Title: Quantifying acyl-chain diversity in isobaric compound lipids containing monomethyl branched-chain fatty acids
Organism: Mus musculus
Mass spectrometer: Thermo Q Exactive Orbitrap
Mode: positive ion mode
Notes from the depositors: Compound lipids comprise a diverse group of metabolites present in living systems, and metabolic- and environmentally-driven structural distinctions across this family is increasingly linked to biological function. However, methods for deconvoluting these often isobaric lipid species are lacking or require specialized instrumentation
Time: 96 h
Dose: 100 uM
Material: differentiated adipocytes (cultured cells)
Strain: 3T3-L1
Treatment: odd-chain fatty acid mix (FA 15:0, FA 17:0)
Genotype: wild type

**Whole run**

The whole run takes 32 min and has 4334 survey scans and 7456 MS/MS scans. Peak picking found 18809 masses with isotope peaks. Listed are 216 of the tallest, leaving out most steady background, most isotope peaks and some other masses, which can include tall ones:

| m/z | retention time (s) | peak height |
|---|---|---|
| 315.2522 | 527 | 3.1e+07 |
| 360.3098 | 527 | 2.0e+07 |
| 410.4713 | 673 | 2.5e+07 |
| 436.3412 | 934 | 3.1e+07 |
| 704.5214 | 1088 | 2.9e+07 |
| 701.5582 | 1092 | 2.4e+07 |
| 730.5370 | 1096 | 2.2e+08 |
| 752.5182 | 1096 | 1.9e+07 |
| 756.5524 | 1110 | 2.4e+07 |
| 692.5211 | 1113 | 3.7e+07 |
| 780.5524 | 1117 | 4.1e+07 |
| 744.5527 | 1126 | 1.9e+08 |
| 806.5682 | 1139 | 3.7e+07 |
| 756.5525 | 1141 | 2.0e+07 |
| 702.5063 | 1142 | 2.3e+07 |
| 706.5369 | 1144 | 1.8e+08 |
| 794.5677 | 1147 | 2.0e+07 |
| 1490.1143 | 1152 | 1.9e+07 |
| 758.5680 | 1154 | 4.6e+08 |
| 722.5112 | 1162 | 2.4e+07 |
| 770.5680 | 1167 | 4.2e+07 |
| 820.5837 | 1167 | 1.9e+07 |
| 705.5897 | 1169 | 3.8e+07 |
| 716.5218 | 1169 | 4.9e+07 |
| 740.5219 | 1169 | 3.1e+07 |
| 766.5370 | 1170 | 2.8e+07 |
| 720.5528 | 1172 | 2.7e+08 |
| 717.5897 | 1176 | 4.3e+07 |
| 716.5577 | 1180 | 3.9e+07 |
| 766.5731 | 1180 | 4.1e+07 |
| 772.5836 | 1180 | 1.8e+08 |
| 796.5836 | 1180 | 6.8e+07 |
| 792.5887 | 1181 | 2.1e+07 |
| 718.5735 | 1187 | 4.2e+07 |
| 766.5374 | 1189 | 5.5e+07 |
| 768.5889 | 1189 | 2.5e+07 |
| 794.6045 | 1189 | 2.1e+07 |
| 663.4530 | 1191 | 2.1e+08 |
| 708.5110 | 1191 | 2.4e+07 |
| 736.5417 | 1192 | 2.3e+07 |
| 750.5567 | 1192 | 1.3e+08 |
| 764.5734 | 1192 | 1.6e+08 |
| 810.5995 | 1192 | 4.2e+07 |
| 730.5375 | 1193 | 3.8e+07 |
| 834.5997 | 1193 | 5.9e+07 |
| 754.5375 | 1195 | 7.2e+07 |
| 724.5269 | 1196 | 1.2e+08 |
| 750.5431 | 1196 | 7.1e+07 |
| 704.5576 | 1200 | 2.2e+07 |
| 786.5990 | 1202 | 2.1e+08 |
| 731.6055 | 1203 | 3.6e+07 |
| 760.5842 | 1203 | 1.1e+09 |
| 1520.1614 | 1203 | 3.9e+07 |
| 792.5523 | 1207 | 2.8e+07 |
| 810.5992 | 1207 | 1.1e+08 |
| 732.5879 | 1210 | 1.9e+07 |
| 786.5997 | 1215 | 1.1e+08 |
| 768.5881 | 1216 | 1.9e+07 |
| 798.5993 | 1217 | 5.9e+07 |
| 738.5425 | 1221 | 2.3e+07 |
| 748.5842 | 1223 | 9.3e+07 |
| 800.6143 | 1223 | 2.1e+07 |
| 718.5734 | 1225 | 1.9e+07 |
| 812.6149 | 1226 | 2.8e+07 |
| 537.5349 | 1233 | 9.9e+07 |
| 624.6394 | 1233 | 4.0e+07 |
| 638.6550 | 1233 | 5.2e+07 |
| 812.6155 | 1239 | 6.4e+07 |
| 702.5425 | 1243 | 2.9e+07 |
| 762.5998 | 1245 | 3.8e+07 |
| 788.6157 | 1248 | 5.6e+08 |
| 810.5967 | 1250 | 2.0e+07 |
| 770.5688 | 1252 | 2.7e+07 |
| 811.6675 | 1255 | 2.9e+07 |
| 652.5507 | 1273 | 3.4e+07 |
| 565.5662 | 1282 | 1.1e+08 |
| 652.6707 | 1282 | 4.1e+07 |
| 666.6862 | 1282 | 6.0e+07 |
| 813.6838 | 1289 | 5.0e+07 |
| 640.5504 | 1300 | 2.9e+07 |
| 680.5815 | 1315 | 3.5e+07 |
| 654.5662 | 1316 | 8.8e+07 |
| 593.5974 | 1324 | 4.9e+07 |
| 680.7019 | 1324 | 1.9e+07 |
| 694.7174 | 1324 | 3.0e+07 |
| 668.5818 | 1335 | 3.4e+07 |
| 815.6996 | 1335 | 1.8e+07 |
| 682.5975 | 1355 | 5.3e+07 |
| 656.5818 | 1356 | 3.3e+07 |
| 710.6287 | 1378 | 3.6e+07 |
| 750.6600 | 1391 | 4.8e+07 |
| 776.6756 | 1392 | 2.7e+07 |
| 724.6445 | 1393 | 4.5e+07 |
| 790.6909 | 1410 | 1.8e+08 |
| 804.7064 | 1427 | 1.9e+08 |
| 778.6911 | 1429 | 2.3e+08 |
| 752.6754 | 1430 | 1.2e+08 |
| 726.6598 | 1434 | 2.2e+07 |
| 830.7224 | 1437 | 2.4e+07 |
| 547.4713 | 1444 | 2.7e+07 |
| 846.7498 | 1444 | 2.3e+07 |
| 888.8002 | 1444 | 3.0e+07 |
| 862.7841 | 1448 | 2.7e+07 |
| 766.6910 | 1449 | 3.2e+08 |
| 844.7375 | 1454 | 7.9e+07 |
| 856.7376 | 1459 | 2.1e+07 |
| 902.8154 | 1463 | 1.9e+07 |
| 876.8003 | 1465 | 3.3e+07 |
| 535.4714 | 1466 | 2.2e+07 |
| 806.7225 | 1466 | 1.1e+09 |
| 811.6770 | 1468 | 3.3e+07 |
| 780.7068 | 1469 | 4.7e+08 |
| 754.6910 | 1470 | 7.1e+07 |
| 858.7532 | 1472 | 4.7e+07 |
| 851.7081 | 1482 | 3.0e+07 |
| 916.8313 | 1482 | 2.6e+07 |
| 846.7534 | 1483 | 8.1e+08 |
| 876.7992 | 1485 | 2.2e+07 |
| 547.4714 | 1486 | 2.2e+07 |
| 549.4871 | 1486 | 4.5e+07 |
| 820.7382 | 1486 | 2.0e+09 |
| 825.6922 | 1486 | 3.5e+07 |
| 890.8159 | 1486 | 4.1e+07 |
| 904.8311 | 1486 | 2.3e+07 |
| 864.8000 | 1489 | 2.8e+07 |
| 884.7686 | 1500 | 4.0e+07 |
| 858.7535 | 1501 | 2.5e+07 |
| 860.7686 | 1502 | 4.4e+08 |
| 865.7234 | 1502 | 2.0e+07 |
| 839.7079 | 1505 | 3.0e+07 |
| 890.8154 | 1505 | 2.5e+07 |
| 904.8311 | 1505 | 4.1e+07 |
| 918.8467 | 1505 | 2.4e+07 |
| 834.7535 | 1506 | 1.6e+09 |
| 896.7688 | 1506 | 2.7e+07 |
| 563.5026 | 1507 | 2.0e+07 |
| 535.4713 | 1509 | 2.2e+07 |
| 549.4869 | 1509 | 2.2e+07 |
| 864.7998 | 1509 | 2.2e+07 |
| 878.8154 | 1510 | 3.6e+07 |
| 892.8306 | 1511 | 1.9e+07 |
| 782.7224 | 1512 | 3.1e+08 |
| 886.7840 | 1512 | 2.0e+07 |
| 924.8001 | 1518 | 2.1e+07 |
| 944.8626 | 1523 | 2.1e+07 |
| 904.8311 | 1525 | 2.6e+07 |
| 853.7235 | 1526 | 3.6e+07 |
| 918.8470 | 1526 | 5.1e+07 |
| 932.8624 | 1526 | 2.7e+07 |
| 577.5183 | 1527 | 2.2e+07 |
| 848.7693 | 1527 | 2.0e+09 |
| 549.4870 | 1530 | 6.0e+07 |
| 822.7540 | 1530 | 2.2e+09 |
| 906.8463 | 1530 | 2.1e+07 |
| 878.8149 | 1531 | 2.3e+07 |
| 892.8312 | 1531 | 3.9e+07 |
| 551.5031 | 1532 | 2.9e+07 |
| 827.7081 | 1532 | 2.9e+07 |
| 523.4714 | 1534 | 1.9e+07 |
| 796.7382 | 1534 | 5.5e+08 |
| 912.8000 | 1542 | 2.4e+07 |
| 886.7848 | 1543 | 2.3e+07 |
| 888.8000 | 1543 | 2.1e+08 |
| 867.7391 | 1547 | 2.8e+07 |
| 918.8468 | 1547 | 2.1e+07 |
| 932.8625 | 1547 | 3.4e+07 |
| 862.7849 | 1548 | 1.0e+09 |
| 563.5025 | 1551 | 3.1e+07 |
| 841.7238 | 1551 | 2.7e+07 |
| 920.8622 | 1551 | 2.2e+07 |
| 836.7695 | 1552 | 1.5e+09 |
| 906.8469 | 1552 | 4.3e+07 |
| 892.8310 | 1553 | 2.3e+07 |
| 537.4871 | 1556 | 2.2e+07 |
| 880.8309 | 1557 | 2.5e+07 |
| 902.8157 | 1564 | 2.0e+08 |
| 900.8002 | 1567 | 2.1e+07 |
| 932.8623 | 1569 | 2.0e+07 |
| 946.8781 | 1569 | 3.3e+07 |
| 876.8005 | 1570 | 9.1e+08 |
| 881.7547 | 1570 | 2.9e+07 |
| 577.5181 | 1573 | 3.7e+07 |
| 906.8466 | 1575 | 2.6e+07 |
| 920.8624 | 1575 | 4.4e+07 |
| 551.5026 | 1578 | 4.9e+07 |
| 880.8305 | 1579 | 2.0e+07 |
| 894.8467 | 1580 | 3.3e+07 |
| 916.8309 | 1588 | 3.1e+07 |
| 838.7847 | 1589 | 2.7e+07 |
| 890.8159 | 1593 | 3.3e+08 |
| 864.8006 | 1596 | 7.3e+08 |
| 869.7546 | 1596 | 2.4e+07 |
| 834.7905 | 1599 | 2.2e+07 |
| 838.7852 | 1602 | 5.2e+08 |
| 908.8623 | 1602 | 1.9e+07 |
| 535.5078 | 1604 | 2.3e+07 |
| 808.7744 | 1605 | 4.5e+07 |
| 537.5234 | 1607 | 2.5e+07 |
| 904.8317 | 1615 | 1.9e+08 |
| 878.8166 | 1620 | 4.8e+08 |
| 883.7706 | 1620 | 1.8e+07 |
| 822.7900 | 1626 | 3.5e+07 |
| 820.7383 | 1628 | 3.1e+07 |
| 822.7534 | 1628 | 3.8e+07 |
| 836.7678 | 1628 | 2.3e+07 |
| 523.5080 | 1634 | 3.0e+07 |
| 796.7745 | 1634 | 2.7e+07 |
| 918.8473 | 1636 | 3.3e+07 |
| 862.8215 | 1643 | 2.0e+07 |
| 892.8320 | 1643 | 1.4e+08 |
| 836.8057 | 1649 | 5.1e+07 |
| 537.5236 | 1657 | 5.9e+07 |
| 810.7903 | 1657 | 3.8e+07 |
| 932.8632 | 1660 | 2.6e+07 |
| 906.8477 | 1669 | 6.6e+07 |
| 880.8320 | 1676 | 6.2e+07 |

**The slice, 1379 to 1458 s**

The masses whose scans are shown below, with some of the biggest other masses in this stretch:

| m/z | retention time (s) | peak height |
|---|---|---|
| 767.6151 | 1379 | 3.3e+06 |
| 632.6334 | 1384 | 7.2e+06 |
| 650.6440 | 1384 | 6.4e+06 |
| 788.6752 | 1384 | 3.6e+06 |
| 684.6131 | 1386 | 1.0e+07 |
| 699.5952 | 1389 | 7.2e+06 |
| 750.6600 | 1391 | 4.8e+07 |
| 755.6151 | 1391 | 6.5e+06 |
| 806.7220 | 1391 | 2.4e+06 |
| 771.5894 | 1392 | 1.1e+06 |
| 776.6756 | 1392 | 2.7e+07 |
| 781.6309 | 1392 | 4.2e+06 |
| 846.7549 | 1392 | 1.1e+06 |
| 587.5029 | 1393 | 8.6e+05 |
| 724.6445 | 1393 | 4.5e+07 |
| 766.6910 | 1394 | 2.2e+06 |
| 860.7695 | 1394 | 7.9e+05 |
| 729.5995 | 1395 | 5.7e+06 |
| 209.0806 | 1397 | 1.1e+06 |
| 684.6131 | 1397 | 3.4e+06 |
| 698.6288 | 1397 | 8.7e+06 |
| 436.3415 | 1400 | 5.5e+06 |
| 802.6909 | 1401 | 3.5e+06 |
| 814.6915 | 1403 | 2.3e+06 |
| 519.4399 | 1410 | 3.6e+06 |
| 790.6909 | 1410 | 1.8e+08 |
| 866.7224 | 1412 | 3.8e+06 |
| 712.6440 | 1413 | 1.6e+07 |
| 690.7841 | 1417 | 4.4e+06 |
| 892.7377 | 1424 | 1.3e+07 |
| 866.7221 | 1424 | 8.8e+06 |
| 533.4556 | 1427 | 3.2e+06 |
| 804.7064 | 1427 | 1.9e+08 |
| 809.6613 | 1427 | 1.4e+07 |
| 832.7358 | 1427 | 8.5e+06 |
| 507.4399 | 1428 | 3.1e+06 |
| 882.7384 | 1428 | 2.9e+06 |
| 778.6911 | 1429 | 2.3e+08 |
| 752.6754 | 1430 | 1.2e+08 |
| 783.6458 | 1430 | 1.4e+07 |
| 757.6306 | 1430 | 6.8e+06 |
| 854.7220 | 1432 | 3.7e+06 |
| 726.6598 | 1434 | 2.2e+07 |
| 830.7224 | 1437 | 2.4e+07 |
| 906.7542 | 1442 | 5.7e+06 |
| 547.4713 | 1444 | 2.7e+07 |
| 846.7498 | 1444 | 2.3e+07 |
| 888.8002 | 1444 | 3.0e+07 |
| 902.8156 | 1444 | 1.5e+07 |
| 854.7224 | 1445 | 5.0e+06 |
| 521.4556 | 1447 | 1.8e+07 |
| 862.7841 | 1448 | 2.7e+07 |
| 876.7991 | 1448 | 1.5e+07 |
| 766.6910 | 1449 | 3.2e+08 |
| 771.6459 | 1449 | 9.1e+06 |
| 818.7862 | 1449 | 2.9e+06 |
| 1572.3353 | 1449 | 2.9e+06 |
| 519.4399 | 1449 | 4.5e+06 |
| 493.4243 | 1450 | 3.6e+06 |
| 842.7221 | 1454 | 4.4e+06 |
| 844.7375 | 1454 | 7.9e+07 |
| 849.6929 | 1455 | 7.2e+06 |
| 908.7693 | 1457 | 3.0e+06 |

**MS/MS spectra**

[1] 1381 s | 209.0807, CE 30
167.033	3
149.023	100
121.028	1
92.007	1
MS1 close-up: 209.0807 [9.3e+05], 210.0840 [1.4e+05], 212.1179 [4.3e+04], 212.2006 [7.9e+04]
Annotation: Likely formula C11H12O4 ([M+H]+, ion C11H13O4+). Class: Benzene and substituted derivatives.
Structure candidates for C11H12O4 [M+H]+, most likely first:
- 27% 2-propoxycarbonylbenzoic acid, CCCOC(=O)c1ccccc1C(=O)O
- 73% none of these
Annotated peaks:
- 149.023 = C8H5O3+ (C3H8O lost)

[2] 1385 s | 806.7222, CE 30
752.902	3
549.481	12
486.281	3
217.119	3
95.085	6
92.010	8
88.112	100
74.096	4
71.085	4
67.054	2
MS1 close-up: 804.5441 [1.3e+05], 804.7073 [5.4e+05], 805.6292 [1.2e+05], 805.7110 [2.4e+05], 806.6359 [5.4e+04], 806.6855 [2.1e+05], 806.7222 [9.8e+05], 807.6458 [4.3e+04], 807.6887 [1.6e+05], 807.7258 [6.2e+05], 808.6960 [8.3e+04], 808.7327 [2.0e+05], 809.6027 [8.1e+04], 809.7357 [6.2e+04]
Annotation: The ion is C50H96NO6+.
Annotated peaks:
- 71.085 = C5H11+
- 95.085 = C7H11+

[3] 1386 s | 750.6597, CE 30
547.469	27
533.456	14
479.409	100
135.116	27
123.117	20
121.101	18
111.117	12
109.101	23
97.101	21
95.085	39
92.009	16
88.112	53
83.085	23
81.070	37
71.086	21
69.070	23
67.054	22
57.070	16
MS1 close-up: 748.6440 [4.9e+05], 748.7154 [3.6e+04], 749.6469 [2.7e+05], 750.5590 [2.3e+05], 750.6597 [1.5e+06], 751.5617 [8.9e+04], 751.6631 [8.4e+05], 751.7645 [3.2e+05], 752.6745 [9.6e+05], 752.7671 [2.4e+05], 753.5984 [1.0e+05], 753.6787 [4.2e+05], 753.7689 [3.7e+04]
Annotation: The ion is C46H88NO6+.
Annotated peaks:
- 57.070 = C4H9+
- 67.054 = C5H7+
- 69.070 = C5H9+
- 71.086 = C5H11+
- 81.070 = C6H9+
- 83.085 = C6H11+
- 95.085 = C7H11+
- 97.101 = C7H13+
- 109.101 = C8H13+
- 111.117 = C8H15+
- 121.101 = C9H13+
- 123.117 = C9H15+
- 135.116 = C10H15+
- 479.409 = C30H55O4+
- 533.456 = C34H61O4+
- 547.469 = C35H63O4+

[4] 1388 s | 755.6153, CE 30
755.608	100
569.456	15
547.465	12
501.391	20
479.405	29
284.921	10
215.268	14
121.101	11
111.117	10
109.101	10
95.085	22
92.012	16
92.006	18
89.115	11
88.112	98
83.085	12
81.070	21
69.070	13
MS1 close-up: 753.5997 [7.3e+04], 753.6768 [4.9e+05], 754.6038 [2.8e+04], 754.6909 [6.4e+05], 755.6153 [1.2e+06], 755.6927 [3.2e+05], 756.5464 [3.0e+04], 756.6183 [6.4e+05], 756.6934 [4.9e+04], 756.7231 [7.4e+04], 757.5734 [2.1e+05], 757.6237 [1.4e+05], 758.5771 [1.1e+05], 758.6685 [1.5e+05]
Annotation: Elutes with scan 3, and together they fit one molecule, C46H84O6, as [M+NH4]+ there and [M+Na]+ here. Without that clue: Small ions: 121.101 C9H13+, 95.085 C7H11+, 88.112 C5H14N+, 83.085 C6H11+, 81.070 C6H9+, 69.070 C5H9+. Formula: undetermined. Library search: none.

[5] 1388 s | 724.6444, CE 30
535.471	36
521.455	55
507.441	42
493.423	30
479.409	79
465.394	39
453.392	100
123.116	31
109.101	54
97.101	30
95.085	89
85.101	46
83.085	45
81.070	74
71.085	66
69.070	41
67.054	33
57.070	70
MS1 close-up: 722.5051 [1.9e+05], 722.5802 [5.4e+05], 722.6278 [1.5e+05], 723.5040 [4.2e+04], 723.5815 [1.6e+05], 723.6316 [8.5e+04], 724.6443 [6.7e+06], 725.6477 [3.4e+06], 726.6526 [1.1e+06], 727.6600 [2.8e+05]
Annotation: Level 3: TG 41:1 | C44H82O6 | [M+NH4]+.
Annotated peaks:
- 57.070 = C4H9+
- 67.054 = C5H7+
- 69.070 = C5H9+
- 71.085 = C5H11+
- 81.070 = C6H9+
- 83.085 = C6H11+
- 85.101 = C6H13+
- 95.085 = C7H11+
- 97.101 = C7H13+
- 109.101 = C8H13+
- 123.116 = C9H15+
- 453.392 = C28H53O4+
- 465.394 = C29H53O4+
- 479.409 = C30H55O4+
- 493.423 = C31H57O4+
- 507.441 = C32H59O4+
- 521.455 = C33H61O4+
- 535.471 = C34H63O4+

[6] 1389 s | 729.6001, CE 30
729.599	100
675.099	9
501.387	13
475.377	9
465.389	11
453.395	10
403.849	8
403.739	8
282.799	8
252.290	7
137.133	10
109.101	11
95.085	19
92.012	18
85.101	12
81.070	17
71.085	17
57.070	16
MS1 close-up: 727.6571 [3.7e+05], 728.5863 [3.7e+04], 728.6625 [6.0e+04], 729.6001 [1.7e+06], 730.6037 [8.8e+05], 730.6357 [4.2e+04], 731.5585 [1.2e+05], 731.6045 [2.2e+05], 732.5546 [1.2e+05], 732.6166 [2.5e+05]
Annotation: Comes out with scan 5, and the two masses fit one molecule, C44H82O6, as [M+NH4]+ there and [M+Na]+ here. That would make the ion C44H82NaO6+.
Annotated peaks:
- 57.070 = C4H9+
- 71.085 = C5H11+
- 81.070 = C6H9+
- 85.101 = C6H13+
- 95.085 = C7H11+
- 109.101 = C8H13+
- 137.133 = C10H17+
- 465.389 = C27H54NaO4+
- 475.377 = C30H51O4+
- 729.599 = precursor

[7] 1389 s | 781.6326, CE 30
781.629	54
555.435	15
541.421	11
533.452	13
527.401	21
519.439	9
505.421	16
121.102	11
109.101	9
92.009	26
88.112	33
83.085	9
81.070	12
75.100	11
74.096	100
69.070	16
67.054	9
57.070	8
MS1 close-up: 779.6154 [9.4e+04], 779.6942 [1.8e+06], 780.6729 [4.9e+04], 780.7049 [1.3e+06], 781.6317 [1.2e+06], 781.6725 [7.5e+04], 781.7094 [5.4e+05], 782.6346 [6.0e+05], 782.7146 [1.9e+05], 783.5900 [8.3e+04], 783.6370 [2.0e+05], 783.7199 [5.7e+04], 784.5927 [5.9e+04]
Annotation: The ion is C48H86NaO6+.

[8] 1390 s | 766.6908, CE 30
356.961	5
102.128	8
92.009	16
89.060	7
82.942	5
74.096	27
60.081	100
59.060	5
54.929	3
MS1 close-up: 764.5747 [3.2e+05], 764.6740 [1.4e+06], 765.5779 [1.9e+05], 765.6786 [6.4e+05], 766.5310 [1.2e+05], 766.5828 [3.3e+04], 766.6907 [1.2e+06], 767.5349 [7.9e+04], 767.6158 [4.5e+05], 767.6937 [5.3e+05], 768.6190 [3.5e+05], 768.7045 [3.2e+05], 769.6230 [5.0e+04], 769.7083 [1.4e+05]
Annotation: Ion formula probably C47H92NO6+.

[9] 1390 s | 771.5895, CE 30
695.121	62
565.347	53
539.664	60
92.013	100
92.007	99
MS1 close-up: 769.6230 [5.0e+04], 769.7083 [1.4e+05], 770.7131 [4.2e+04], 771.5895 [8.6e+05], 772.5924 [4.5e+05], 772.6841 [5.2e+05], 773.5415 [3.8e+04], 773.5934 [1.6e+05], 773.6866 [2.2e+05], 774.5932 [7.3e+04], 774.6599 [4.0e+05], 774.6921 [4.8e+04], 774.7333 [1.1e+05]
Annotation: Appears at about the same time as scan 3, and together they fit one molecule, C46H84O6, as [M+NH4]+ there and [M+K]+ here. The ion is then C46H84KO6+.

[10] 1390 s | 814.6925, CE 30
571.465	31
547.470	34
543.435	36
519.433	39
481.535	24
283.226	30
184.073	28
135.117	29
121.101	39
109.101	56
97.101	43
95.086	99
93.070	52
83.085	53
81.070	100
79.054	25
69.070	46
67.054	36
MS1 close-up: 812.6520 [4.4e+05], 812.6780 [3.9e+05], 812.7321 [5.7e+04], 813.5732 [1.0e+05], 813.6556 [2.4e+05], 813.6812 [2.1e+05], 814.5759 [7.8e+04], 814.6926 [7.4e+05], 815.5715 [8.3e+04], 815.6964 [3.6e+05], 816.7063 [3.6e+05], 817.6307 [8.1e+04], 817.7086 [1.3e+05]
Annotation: The ion is C51H92NO6+. A better scan would help confirm this.
Annotated peaks:
- 67.054 = C5H7+
- 69.070 = C5H9+
- 79.054 = C6H7+
- 81.070 = C6H9+
- 83.085 = C6H11+
- 93.070 = C7H9+
- 95.086 = C7H11+
- 97.101 = C7H13+
- 109.101 = C8H13+
- 121.101 = C9H13+
- 135.117 = C10H15+
- 283.226 = C17H31O3+
- 547.470 = C35H63O4+

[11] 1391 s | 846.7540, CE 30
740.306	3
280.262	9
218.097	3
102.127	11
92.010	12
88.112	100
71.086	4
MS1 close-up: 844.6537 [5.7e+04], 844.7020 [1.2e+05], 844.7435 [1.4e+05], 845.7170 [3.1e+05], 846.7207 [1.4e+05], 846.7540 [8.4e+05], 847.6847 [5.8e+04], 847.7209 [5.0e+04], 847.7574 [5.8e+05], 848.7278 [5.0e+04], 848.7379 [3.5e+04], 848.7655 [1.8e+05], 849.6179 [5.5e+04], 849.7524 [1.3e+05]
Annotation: Ion formula probably C53H100NO6+.

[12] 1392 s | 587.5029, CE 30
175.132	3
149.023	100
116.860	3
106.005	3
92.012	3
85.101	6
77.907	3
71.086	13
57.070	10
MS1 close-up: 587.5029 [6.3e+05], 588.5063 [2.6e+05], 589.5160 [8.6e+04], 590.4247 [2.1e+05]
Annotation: The ion is C38H67O4+.
Annotated peaks:
- 57.070 = C4H9+
- 71.086 = C5H11+
- 85.101 = C6H13+
- 149.023 = C8H5O3+

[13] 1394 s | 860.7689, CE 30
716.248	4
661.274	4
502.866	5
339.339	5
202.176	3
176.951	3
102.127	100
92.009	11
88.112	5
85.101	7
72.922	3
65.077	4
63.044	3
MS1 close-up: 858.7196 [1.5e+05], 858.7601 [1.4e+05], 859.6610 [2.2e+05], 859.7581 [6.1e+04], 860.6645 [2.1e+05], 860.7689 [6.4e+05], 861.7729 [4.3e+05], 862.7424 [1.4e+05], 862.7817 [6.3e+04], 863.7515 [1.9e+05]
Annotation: Ion formula probably C54H102NO6+. A better scan would help confirm this.
Annotated peaks:
- 85.101 = C6H13+

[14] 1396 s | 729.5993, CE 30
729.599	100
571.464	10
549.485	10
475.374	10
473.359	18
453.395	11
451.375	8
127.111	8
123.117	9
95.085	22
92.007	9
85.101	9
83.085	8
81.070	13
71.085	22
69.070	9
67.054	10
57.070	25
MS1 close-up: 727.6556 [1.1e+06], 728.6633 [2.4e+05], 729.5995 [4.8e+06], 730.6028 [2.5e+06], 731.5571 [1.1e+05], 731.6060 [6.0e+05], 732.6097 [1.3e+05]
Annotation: Comes out with scan 5, and together they fit one molecule, C44H82O6, as [M+NH4]+ there and [M+Na]+ here. That would make the ion C44H82NaO6+.
Annotated peaks:
- 57.070 = C4H9+
- 67.054 = C5H7+
- 69.070 = C5H9+
- 71.085 = C5H11+
- 81.070 = C6H9+
- 83.085 = C6H11+
- 85.101 = C6H13+
- 95.085 = C7H11+
- 123.117 = C9H15+
- 127.111 = C8H15O+
- 451.375 = C26H52NaO4+
- 473.359 = C28H50NaO4+
- 475.374 = C28H52NaO4+
- 729.599 = precursor

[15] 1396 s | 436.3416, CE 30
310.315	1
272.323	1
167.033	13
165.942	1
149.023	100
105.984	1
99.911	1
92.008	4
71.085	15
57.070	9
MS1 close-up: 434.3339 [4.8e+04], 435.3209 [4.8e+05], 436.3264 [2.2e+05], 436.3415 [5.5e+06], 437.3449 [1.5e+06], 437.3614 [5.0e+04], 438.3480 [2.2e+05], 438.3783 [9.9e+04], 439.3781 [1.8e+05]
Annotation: Likely formula C26H42O4 ([M+NH4]+, ion C26H46NO4+).
Structure candidates for C26H42O4 [M+NH4]+, most likely first:
- 11% Dinonyl phthalate, CCCCCCCCCOC(=O)c1ccccc1C(=O)OCCCCCCCCC
- 5% Octyl decyl phthalate, CCCCCCCCCCOC(=O)c1ccccc1C(=O)OCCCCCCCC
- 4% 1-O-heptyl 2-O-undecyl benzene-1,2-dicarboxylate, CCCCCCCCCCCOC(=O)c1ccccc1C(=O)OCCCCCCC
- 3% bis(2-ethylheptyl) benzene-1,2-dicarboxylate, CCCCCC(CC)COC(=O)c1ccccc1C(=O)OCC(CC)CCCCC
- 77% none of these
Annotated peaks:
- 57.070 = C4H9+
- 71.085 = C5H11+
- 149.023 = C8H5O3+
- 167.033 = C8H7O4+

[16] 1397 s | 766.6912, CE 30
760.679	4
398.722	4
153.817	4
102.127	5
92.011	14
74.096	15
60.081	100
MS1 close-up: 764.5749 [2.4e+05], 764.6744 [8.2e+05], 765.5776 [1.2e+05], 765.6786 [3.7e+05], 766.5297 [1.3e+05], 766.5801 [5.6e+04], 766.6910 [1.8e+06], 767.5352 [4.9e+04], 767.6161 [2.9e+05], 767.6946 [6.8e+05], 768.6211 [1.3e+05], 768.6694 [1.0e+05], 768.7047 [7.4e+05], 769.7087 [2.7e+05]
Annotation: Ion formula probably C47H92NO6+.

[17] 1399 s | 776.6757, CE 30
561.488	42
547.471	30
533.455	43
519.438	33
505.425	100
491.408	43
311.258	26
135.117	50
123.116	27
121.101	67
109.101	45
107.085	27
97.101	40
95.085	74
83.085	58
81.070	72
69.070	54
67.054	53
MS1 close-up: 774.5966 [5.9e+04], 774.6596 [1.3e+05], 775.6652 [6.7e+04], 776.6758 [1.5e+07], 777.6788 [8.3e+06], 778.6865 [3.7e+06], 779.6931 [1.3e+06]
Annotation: Level 3: TG 45:3 | C48H86O6 | [M+NH4]+.
Annotated peaks:
- 67.054 = C5H7+
- 69.070 = C5H9+
- 81.070 = C6H9+
- 83.085 = C6H11+
- 95.085 = C7H11+
- 97.101 = C7H13+
- 107.085 = C8H11+
- 109.101 = C8H13+
- 121.101 = C9H13+
- 123.116 = C9H15+
- 135.117 = C10H15+
- 311.258 = C19H35O3+
- 491.408 = C31H55O4+
- 505.425 = C32H57O4+
- 519.438 = C33H59O4+
- 533.455 = C34H61O4+
- 547.471 = C35H63O4+
- 561.488 = C36H65O4+

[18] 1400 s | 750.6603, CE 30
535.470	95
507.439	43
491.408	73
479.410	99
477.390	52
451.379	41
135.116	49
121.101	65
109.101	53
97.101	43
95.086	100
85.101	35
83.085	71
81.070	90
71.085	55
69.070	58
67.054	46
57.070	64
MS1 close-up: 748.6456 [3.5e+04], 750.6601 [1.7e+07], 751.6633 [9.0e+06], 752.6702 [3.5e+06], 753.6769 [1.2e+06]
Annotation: The ion is C46H88NO6+.
Annotated peaks:
- 57.070 = C4H9+
- 67.054 = C5H7+
- 69.070 = C5H9+
- 71.085 = C5H11+
- 81.070 = C6H9+
- 83.085 = C6H11+
- 85.101 = C6H13+
- 95.086 = C7H11+
- 97.101 = C7H13+
- 109.101 = C8H13+
- 121.101 = C9H13+
- 135.116 = C10H15+
- 479.410 = C30H55O4+
- 491.408 = C31H55O4+
- 507.439 = C32H59O4+
- 535.470 = C34H63O4+

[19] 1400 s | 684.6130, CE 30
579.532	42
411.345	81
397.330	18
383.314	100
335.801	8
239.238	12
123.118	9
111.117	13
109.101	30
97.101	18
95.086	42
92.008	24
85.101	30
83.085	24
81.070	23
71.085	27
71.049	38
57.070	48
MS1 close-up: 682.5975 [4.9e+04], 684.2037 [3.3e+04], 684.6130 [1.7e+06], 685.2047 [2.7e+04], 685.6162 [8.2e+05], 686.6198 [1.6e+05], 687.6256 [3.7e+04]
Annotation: Likely formula C41H78O6 ([M+NH4]+, ion C41H82NO6+).
Annotated peaks:
- 57.070 = C4H9+
- 71.049 = C4H7O+
- 71.085 = C5H11+
- 81.070 = C6H9+
- 83.085 = C6H11+
- 85.101 = C6H13+
- 95.086 = C7H11+
- 97.101 = C7H13+
- 109.101 = C8H13+
- 111.117 = C8H15+
- 383.314 = C23H43O4+
- 397.330 = C24H45O4+
- 411.345 = C25H47O4+
- 579.532 = C37H71O4+

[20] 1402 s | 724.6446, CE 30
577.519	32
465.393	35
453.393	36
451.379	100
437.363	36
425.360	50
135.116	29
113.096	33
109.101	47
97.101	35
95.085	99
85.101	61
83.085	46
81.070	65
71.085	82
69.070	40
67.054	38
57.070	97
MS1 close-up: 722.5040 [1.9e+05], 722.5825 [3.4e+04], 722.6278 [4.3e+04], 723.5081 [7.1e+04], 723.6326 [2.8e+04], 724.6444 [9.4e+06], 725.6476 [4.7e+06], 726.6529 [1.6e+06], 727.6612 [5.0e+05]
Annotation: triacylglycerol; TG 41:1; C44H82O6; [M+NH4]+.
Annotated peaks:
- 57.070 = C4H9+
- 67.054 = C5H7+
- 69.070 = C5H9+
- 71.085 = C5H11+
- 81.070 = C6H9+
- 83.085 = C6H11+
- 85.101 = C6H13+
- 95.085 = C7H11+
- 97.101 = C7H13+
- 109.101 = C8H13+
- 113.096 = C7H13O+
- 135.116 = C10H15+
- 453.393 = C28H53O4+
- 465.393 = C29H53O4+
- 577.519 = C37H69O4+

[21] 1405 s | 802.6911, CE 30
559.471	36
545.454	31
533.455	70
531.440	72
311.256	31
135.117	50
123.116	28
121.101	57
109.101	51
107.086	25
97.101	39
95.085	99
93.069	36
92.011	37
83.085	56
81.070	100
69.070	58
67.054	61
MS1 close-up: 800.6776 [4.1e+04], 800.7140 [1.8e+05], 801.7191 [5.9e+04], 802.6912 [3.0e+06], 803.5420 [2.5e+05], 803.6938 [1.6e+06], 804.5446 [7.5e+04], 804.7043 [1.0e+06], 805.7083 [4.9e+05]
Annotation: Lipid: TG 47:4 (C50H88O6, [M+NH4]+).
Annotated peaks:
- 67.054 = C5H7+
- 69.070 = C5H9+
- 81.070 = C6H9+
- 83.085 = C6H11+
- 93.069 = C7H9+
- 95.085 = C7H11+
- 97.101 = C7H13+
- 107.086 = C8H11+
- 109.101 = C8H13+
- 121.101 = C9H13+
- 123.116 = C9H15+
- 135.117 = C10H15+
- 531.440 = C34H59O4+
- 533.455 = C34H61O4+
- 545.454 = C35H61O4+
- 559.471 = C36H63O4+

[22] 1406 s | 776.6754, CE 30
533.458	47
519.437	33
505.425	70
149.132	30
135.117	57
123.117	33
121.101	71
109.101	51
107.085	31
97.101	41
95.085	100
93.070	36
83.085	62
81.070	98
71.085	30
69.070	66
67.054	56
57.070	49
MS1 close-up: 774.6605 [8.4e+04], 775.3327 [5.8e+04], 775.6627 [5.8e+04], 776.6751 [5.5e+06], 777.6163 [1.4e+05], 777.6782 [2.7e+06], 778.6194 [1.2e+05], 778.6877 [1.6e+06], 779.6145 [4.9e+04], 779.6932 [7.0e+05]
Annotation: Lipid: TG 45:3 (C48H86O6, [M+NH4]+).
Annotated peaks:
- 57.070 = C4H9+
- 67.054 = C5H7+
- 69.070 = C5H9+
- 71.085 = C5H11+
- 81.070 = C6H9+
- 83.085 = C6H11+
- 93.070 = C7H9+
- 95.085 = C7H11+
- 97.101 = C7H13+
- 107.085 = C8H11+
- 109.101 = C8H13+
- 121.101 = C9H13+
- 123.117 = C9H15+
- 135.117 = C10H15+
- 149.132 = C11H17+
- 505.425 = C32H57O4+

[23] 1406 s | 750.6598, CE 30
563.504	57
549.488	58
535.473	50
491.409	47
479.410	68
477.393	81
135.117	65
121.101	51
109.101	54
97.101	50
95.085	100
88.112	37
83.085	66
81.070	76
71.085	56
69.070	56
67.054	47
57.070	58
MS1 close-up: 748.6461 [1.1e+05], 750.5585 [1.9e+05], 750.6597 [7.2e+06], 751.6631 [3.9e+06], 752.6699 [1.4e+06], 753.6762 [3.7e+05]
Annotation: The ion is C46H88NO6+.
Annotated peaks:
- 57.070 = C4H9+
- 67.054 = C5H7+
- 69.070 = C5H9+
- 71.085 = C5H11+
- 81.070 = C6H9+
- 83.085 = C6H11+
- 95.085 = C7H11+
- 97.101 = C7H13+
- 109.101 = C8H13+
- 121.101 = C9H13+
- 135.117 = C10H15+
- 477.393 = C30H53O4+
- 491.409 = C31H55O4+
- 549.488 = C35H65O4+
- 563.504 = C36H67O4+

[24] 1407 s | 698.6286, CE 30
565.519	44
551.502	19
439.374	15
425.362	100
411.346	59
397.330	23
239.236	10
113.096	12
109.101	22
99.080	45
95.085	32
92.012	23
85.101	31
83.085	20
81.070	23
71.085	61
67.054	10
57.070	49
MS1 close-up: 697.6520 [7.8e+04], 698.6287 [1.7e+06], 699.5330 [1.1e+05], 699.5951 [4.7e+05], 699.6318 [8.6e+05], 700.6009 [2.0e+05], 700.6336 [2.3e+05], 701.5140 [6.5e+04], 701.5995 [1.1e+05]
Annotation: Level 3: TG 39:0 | C42H80O6 | [M+NH4]+. Only the total of carbons and double bonds is known.
Annotated peaks:
- 57.070 = C4H9+
- 67.054 = C5H7+
- 71.085 = C5H11+
- 81.070 = C6H9+
- 83.085 = C6H11+
- 85.101 = C6H13+
- 95.085 = C7H11+
- 99.080 = C6H11O+
- 109.101 = C8H13+
- 113.096 = C7H13O+
- 239.236 = C16H31O+
- 397.330 = C24H45O4+
- 411.346 = C25H47O4+
- 425.362 = C26H49O4+
- 551.502 = C35H67O4+
- 565.519 = C36H69O4+

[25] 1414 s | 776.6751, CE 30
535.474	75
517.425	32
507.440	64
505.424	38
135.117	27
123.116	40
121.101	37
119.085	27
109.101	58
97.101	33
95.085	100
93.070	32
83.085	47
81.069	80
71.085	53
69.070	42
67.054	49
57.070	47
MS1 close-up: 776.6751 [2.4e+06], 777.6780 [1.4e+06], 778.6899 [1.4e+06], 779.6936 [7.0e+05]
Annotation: [M+NH4]+ of TG 45:3, C48H86O6 (rule-based lipid annotation).
Annotated peaks:
- 57.070 = C4H9+
- 67.054 = C5H7+
- 69.070 = C5H9+
- 71.085 = C5H11+
- 81.069 = C6H9+
- 83.085 = C6H11+
- 93.070 = C7H9+
- 95.085 = C7H11+
- 97.101 = C7H13+
- 109.101 = C8H13+
- 119.085 = C9H11+
- 121.101 = C9H13+
- 123.116 = C9H15+
- 135.117 = C10H15+
- 505.424 = C32H57O4+
- 507.440 = C32H59O4+
- 517.425 = C33H57O4+

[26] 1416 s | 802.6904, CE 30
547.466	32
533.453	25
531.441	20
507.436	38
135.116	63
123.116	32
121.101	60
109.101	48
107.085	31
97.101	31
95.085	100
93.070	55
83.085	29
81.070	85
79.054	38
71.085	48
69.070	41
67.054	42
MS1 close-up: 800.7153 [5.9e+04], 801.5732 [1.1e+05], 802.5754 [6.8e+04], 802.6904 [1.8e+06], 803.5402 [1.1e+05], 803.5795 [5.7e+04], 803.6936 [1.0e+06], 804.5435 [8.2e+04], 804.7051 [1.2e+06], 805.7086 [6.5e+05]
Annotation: Likely formula C50H88O6 ([M+NH4]+, ion C50H92NO6+).
Annotated peaks:
- 67.054 = C5H7+
- 69.070 = C5H9+
- 71.085 = C5H11+
- 79.054 = C6H7+
- 81.070 = C6H9+
- 83.085 = C6H11+
- 93.070 = C7H9+
- 95.085 = C7H11+
- 97.101 = C7H13+
- 107.085 = C8H11+
- 109.101 = C8H13+
- 121.101 = C9H13+
- 123.116 = C9H15+
- 135.116 = C10H15+
- 531.441 = C34H59O4+

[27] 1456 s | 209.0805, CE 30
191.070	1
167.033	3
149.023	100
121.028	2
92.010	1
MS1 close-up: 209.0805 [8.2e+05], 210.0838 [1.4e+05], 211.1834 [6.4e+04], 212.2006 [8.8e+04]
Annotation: The ion is C11H13O4+. Class: Benzene and substituted derivatives.
Annotated peaks:
- 149.023 = C8H5O3+ (C3H8O lost)

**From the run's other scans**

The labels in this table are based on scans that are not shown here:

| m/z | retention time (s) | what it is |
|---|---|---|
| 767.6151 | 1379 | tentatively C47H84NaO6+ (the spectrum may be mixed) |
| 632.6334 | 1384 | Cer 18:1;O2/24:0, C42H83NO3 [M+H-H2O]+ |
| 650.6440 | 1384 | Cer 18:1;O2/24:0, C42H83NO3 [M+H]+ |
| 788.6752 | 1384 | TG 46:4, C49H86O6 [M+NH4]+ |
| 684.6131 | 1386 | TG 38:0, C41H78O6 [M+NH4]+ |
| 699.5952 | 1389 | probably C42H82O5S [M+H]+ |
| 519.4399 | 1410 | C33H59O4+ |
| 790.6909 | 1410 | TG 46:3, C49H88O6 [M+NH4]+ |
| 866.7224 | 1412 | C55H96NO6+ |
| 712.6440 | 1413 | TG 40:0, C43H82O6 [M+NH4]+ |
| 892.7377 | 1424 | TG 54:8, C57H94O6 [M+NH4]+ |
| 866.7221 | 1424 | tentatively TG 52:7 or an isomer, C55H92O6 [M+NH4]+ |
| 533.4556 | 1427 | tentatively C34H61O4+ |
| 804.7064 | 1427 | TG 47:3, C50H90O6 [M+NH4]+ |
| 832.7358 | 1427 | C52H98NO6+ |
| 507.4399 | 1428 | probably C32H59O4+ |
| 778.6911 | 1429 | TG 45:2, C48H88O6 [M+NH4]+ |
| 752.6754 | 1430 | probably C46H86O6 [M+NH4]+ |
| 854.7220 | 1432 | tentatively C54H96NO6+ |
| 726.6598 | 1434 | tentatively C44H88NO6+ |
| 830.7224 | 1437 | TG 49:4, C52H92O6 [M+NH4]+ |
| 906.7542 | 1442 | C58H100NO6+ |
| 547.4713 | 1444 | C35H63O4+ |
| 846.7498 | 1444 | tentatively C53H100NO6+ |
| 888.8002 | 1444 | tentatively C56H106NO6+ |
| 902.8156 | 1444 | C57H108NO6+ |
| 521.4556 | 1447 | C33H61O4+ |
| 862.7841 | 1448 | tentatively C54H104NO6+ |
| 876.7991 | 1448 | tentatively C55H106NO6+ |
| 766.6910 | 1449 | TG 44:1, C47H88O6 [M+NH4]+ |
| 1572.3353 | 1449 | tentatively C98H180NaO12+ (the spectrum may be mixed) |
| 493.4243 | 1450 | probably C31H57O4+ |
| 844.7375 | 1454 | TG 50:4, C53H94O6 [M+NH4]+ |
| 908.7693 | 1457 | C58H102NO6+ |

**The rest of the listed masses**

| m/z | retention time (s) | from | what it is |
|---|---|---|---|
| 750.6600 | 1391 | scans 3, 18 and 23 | C46H88NO6+, which with 755.6151 and 771.5894 fits [M+NH4]+ of C46H84O6 |
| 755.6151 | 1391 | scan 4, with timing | probably [M+Na]+ of the molecule that gives 750.6600 (C46H84O6) |
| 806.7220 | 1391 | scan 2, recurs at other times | C50H96NO6+ (perhaps background, or a peak's tail) |
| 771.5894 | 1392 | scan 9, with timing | probably [M+K]+ of the molecule that gives 750.6600 (C46H84O6) |
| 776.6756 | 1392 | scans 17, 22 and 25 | TG 45:3, C48H86O6 [M+NH4]+ |
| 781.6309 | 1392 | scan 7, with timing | probably [M+Na]+ of the molecule that gives 776.6756 (TG 45:3) |
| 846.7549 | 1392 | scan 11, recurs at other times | tentatively C53H100NO6+ (perhaps background, or a peak's tail) |
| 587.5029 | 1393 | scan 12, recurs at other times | C38H67O4+ (perhaps background, or a peak's tail) |
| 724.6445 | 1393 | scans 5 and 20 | TG 41:1, C44H82O6 [M+NH4]+ |
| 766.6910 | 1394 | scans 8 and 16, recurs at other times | tentatively C47H92NO6+ (perhaps background, or a peak's tail) |
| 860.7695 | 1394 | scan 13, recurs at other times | tentatively C54H102NO6+ (perhaps background, or a peak's tail) |
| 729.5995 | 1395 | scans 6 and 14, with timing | probably [M+Na]+ of the molecule that gives 724.6445 (TG 41:1) |
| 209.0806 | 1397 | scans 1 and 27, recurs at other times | probably C11H12O4 [M+H]+ (perhaps background, or a peak's tail) |
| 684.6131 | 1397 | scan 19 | probably C41H78O6 [M+NH4]+ |
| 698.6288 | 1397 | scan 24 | TG 39:0, C42H80O6 [M+NH4]+ |
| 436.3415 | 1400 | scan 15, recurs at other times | probably C26H42O4 [M+NH4]+ (perhaps background, or a peak's tail) |
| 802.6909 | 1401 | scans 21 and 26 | TG 47:4, C50H88O6 [M+NH4]+ |
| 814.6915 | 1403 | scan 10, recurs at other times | probably C51H92NO6+ (perhaps background, or a peak's tail) |
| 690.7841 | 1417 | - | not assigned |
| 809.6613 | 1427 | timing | probably [M+Na]+ of the molecule that gives 804.7064 (TG 47:3) |
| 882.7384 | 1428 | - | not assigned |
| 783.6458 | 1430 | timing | probably [M+Na]+ of the molecule that gives 778.6911 (TG 45:2) |
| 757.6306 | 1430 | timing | probably [M+Na]+ of the molecule that gives 752.6754 (C46H86O6) |
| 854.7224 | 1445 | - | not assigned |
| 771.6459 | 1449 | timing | probably [M+Na]+ of the molecule that gives 766.6910 (TG 44:1) |
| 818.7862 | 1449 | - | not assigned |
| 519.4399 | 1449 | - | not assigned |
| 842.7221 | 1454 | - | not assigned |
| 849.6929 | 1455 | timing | probably [M+Na]+ of the molecule that gives 844.7375 (TG 50:4) |

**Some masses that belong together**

- At 1391 s, 3 masses probably come from one molecule, C46H84O6: 750.6600 [M+NH4]+, 755.6151 [M+Na]+ and 771.5894 [M+K]+.
- At 1392 s, 2 masses probably come from one molecule, TG 45:3 (C48H86O6): 776.6756 [M+NH4]+ and 781.6309 [M+Na]+.
- At 1393 s, 2 masses probably come from one molecule, TG 41:1 (C44H82O6): 724.6445 [M+NH4]+ and 729.5995 [M+Na]+.
- At 1427 s, 2 masses probably come from one molecule, TG 47:3 (C50H90O6): 804.7064 [M+NH4]+ and 809.6613 [M+Na]+.
- At 1429 s, 2 masses probably come from one molecule, TG 45:2 (C48H88O6): 778.6911 [M+NH4]+ and 783.6458 [M+Na]+.
- At 1430 s, 2 masses probably come from one molecule, C46H86O6: 752.6754 [M+NH4]+ and 757.6306 [M+Na]+.
- At 1449 s, 2 masses probably come from one molecule, TG 44:1 (C47H88O6): 766.6910 [M+NH4]+ and 771.6459 [M+Na]+.
- At 1454 s, 2 masses probably come from one molecule, TG 50:4 (C53H94O6): 844.7375 [M+NH4]+ and 849.6929 [M+Na]+.